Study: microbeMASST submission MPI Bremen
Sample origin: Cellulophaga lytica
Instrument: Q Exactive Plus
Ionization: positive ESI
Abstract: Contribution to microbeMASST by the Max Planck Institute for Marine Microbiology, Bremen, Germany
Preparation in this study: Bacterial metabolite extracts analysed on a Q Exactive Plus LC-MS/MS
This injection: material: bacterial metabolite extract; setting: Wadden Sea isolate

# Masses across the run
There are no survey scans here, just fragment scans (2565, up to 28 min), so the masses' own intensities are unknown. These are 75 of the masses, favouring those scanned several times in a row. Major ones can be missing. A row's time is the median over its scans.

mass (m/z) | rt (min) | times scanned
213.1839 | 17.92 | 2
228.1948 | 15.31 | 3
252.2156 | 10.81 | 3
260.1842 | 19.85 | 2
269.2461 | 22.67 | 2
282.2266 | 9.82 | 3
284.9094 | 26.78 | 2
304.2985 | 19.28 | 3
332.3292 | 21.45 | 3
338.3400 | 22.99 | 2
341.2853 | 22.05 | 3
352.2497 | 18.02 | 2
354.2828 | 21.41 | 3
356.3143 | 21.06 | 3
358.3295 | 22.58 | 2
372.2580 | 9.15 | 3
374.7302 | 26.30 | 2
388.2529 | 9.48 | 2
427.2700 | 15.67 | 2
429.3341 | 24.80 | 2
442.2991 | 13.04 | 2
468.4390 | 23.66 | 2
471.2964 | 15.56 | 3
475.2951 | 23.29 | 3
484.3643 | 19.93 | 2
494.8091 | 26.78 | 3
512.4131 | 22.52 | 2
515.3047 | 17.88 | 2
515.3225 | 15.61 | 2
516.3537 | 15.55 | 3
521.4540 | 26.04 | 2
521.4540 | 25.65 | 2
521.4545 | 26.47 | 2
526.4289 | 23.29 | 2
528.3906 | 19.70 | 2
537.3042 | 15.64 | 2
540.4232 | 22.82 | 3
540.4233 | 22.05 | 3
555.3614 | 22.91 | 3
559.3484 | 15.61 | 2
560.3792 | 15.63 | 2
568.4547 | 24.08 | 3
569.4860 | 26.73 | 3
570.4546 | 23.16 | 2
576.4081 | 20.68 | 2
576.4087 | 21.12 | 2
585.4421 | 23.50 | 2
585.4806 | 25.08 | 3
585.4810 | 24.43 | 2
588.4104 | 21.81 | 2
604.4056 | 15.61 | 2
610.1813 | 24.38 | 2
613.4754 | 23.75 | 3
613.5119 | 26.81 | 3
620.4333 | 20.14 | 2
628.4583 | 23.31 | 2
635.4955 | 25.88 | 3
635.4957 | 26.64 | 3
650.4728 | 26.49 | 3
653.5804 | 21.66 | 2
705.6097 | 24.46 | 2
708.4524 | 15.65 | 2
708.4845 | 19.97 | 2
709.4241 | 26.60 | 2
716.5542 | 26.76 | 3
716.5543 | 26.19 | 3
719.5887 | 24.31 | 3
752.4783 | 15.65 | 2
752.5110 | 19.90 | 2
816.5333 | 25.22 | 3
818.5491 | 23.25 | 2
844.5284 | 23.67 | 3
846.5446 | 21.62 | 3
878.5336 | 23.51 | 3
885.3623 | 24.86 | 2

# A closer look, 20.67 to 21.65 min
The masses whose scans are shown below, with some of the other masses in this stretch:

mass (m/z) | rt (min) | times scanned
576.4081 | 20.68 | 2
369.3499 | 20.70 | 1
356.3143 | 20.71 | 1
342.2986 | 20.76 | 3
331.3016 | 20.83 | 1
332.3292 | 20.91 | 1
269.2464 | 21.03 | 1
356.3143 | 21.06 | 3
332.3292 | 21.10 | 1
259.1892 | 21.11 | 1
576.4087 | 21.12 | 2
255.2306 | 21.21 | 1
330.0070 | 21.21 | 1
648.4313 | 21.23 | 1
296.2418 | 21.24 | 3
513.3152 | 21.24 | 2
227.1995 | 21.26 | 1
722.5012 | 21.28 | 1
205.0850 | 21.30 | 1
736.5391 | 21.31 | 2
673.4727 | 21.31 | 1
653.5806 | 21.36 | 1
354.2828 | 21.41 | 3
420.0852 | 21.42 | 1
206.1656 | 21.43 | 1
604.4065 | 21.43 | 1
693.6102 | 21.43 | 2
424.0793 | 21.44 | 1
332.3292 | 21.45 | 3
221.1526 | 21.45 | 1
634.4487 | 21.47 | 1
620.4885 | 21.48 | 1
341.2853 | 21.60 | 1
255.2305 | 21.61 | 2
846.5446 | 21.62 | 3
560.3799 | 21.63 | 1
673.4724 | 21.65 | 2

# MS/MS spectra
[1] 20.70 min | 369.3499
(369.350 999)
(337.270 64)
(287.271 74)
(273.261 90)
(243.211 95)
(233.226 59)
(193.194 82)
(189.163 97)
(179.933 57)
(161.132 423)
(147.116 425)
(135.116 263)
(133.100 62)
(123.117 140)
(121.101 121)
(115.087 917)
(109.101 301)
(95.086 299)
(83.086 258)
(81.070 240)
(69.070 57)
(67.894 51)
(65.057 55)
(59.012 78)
Ion formula C27H45+; adduct and structure open. (p = 0.94). Likely class: Steroids and steroid derivatives.
Peaks:
369.350 = C27H45+ precursor
243.211 = C18H27+
233.226 = C17H29+
193.194 = C14H25+
189.163 = C14H21+
161.132 = C12H17+
147.116 = C11H15+
135.116 = C10H15+
133.100 = C10H13+
123.117 = C9H15+
121.101 = C9H13+
109.101 = C8H13+
95.086 = C7H11+
83.086 = C6H11+
81.070 = C6H9+
69.070 = C5H9+

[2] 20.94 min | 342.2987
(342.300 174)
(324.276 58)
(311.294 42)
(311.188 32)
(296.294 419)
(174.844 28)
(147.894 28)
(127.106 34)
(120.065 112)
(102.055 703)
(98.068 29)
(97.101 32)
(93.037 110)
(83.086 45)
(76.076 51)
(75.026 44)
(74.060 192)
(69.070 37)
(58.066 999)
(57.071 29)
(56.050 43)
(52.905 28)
Ion C20H40NO3+, likely [M+H]+ of C20H39NO3; structure open. (p = 0.86). Likely class: Carboxylic acids and derivatives.
Peaks:
342.300 = C20H40NO3+ precursor
296.294 = C19H38NO+ (loss of CH2O2)
120.065 = C4H10NO3+
102.055 = C4H8NO2+
83.086 = C6H11+
76.076 = C3H10NO+
74.060 = C3H8NO+
58.066 = C3H8N+
56.050 = C3H6N+

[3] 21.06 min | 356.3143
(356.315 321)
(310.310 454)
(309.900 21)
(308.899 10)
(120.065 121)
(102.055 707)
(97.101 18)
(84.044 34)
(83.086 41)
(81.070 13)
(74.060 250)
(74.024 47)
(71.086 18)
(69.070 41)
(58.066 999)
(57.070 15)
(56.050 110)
Ion C21H42NO3+, likely [M+H]+ of C21H41NO3; structure open. (p = 0.79). Likely class: Carboxylic acids and derivatives.
Peaks:
356.315 = C21H42NO3+ precursor
310.310 = C20H40NO+ (loss of CH2O2)
120.065 = C4H10NO3+
102.055 = C4H8NO2+
83.086 = C6H11+
74.060 = C3H8NO+
74.024 = C2H4NO2+
69.070 = C5H9+
58.066 = C3H8N+
56.050 = C3H6N+

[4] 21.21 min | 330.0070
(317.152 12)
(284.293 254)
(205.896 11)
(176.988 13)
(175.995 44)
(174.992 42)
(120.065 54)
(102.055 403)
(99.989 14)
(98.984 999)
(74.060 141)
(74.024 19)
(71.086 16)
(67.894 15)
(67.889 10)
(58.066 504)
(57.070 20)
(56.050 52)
Small ions: 120.065 C4H10NO3+, 102.055 C4H8NO2+, 74.060 C3H8NO+. No confident formula. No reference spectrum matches.

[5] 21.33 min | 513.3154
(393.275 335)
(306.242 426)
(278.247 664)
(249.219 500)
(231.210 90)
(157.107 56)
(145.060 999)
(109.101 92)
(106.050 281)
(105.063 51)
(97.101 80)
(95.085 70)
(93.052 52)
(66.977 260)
Ion C26H45N2O8+, likely [M+H]+ of C26H44N2O8; structure open. (p = 0.82).
Peaks:
393.275 = C22H37N2O4+
306.242 = C19H32NO2+
278.247 = C18H32NO+
231.210 = C17H27+
145.060 = C5H9N2O3+
109.101 = C8H13+
106.050 = C3H8NO3+
97.101 = C7H13+
95.085 = C7H11+

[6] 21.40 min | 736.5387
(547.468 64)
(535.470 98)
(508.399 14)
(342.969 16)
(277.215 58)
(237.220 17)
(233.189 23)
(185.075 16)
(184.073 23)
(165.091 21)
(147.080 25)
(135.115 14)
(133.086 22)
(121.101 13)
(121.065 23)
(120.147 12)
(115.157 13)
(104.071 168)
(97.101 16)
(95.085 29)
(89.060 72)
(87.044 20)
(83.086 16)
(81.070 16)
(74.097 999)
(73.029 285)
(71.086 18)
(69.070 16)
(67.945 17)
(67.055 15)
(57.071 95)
Small ions: 104.071 C4H10NO2+, 89.060 C4H9O2+, 74.097 C4H12N+, 73.029 C3H5O2+. No confident formula. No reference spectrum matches.

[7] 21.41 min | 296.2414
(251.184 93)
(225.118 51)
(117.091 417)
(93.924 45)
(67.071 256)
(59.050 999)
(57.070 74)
Best ion formula, uncertain: C14H34NO5+. (p = 0.71).
Ranked candidates for C14H30O5 [M+NH4]+:
CCOCC(C)OCC(C)OCC(C)OCC(C)O: 27%
2-[2-[2-(2-ethoxypropoxy)propoxy]propoxy]propan-1-ol, CCOC(C)COC(C)COC(C)COC(C)CO: 8%
CCOCCCOCCCOCCCOCCCO (in silico): 3%
other: 62%
Peaks:
251.184 = C12H27O5+ (loss of C2H7N)
117.091 = C6H13O2+
59.050 = C3H7O+
57.070 = C4H9+

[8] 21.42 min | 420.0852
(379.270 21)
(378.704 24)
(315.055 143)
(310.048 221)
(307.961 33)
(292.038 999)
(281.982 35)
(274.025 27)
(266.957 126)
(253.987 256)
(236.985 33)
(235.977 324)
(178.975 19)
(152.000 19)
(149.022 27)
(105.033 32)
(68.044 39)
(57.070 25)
Candidate ion formulas, none certain: C18H18N3O7S+, score 0.13. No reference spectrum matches.

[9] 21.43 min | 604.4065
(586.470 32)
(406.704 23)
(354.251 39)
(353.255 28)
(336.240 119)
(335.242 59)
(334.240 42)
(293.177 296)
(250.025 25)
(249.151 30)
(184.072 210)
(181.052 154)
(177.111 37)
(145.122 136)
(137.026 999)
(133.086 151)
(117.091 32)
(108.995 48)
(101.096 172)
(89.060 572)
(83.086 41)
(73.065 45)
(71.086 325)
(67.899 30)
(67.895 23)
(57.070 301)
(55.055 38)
Best ion formula, uncertain: C28H62NO10S+. This spectrum alone may not be enough to confirm it. (p = 0.61).
Ranked candidates for C28H58O10S [M+NH4]+:
CCCCCCCCCCCCCCCCOCCOCCOCCOCCOCCOCCOS(=O)(=O)O: 36%
other: 64%
Peaks:
335.242 = C17H35O6+
293.177 = C14H29O4S+
181.052 = C6H13O4S+
145.122 = C8H17O2+
137.026 = C4H9O3S+
133.086 = C6H13O3+
108.995 = C2H5O3S+
101.096 = C6H13O+
89.060 = C4H9O2+
83.086 = C6H11+
73.065 = C4H9O+
71.086 = C5H11+
57.070 = C4H9+

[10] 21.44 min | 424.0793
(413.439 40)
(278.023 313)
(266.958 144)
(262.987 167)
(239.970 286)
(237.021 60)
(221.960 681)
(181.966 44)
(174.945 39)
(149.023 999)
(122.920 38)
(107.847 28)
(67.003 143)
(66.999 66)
Neutral losses: C6H10O4 to 278.023. Small ions: 149.023 C8H5O3+. No confident formula. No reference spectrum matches.

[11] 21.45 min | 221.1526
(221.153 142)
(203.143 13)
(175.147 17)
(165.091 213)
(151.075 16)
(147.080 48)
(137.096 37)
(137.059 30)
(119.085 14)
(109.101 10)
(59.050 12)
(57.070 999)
Likely 2,6-Di-tert-butyl-1,4-benzoquinone, CC(C)(C)C1=CC(=O)C=C(C(C)(C)C)C1=O (C14H20O2, [M+H]+). (p = 0.80). Likely class: Prenol lipids.
Ranked candidates for C14H20O2 [M+H]+:
2,6-Di-tert-butyl-1,4-benzoquinone, CC(C)(C)C1=CC(=O)C=C(C(C)(C)C)C1=O: 80%
CC(C)(C)C1=CC(=O)C(C(C)(C)C)=CC1=O: 8%
other: 12%
Peaks:
221.153 = C14H21O2+ precursor
165.091 = C10H13O2+ from *C1=CC(=O)C=C(C(C)(C)C)C1=O
147.080 = C10H11O+ (loss of C4H10O)
57.070 = C4H9+ from *C(C)(C)C

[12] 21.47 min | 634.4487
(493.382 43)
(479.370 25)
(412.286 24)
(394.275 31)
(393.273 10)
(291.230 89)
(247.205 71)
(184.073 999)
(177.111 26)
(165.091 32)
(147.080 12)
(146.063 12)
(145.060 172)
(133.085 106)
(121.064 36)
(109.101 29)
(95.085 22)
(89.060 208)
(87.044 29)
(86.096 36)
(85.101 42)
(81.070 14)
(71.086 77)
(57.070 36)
Small ions: 133.085 C6H13O3+, 89.060 C4H9O2+, 71.086 C5H11+. No confident formula. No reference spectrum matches.

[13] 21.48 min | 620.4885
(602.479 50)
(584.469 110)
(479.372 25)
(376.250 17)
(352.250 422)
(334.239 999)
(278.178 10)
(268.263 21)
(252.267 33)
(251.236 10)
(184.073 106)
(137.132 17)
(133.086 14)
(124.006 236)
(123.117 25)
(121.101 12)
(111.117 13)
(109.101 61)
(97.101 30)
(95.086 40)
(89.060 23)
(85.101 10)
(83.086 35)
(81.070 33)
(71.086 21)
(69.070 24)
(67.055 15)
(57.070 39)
Ion formula C34H70NO6S+; adduct and structure open.

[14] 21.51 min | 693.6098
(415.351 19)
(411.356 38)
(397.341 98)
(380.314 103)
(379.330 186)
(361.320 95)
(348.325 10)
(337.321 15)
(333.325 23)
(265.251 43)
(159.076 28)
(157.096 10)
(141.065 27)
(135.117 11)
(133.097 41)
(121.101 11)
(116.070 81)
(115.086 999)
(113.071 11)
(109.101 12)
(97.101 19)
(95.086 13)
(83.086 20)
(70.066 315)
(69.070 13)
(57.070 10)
Ion C42H81N2O5+, likely [M+H]+ of C42H80N2O5; structure open. (p = 0.98). Likely class: Carboxylic acids and derivatives.
Ranked candidates for C42H80N2O5 [M+H]+:
CCCCCCCCCCCCCCCC(CC(=O)NC(CCCN)C(=O)O)OC(=O)CCCCCCCCCC1CC1CCCCCC: 24%
CCCCCCCCCC=CCCCCCCCC(=O)OC(CCCCCCCCC)CCCCCCCC(=O)NC(CCCN)C(=O)O: 3%
CCCCCCCCC=CCCCCCCCCC(=O)OC(CCCCCCCCCCCCCCC)CC(=O)NC(CCCN)C(=O)O (in silico): 3%
other: 70%
Peaks:
397.341 = C23H45N2O3+
380.314 = C23H42NO3+
379.330 = C23H43N2O2+
361.320 = C23H41N2O+
265.251 = C18H33O+
133.097 = C5H13N2O2+
116.070 = C5H10NO2+
115.086 = C5H11N2O+
70.066 = C4H8N+

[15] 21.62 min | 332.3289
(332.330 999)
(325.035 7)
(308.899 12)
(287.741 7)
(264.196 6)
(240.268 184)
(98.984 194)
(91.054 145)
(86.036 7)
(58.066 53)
Benzyl-dimethyl-tetradecylammonium, CCCCCCCCCCCCCC[N+](C)(C)Cc1ccccc1 or a close isomer (C23H42N, [M]+). (p = 0.97). Likely class: Benzene and substituted derivatives.
Peaks:
332.330 = C23H42N+ precursor
240.268 = C16H34N+ (loss of C7H8)
91.054 = C7H7+
58.066 = C3H8N+

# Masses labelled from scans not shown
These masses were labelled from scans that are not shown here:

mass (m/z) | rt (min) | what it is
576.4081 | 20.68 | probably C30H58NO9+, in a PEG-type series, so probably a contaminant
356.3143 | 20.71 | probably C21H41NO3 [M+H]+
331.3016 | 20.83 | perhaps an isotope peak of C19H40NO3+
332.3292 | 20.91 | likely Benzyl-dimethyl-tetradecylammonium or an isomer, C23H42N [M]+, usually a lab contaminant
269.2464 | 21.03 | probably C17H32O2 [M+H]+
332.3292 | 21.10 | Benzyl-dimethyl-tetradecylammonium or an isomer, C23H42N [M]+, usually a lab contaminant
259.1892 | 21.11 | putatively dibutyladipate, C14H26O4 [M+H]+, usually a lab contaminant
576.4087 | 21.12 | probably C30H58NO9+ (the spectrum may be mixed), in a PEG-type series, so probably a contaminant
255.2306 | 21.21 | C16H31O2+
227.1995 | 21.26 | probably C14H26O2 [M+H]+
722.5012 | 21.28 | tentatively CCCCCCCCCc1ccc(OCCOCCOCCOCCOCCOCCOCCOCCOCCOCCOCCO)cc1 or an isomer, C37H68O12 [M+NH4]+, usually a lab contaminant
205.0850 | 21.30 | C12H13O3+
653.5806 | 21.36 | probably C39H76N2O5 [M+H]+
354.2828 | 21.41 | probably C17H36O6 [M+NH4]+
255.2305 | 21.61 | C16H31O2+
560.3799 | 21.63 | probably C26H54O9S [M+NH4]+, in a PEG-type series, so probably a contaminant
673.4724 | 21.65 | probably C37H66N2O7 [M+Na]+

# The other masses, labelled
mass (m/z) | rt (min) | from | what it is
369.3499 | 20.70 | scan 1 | C27H45+
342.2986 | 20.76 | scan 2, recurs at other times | probably C20H39NO3 [M+H]+ (perhaps background, or a peak's tail)
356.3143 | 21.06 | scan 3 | probably C21H41NO3 [M+H]+
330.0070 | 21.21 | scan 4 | not assigned
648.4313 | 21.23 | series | likely a PEG-type polymer or detergent, in a series 44.026 Da apart in neutral mass
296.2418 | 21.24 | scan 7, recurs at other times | tentatively C14H34NO5+ (perhaps background, or a peak's tail)
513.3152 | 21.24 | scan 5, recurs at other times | probably C26H44N2O8 [M+H]+ (perhaps background, or a peak's tail)
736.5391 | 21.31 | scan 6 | not assigned
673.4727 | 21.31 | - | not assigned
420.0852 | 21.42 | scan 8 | not assigned
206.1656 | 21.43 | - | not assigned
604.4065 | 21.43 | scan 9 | tentatively C28H62NO10S+, in a PEG-type series, so probably a contaminant
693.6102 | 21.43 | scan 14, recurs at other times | probably C42H80N2O5 [M+H]+ (perhaps background, or a peak's tail)
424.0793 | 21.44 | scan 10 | not assigned
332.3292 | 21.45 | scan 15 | Benzyl-dimethyl-tetradecylammonium or an isomer, C23H42N [M]+, usually a lab contaminant
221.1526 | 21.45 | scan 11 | likely 2,6-Di-tert-butyl-1,4-benzoquinone, C14H20O2 [M+H]+, usually a lab contaminant
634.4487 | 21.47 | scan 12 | not assigned
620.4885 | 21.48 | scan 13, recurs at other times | probably C34H70NO6S+ (perhaps background, or a peak's tail)
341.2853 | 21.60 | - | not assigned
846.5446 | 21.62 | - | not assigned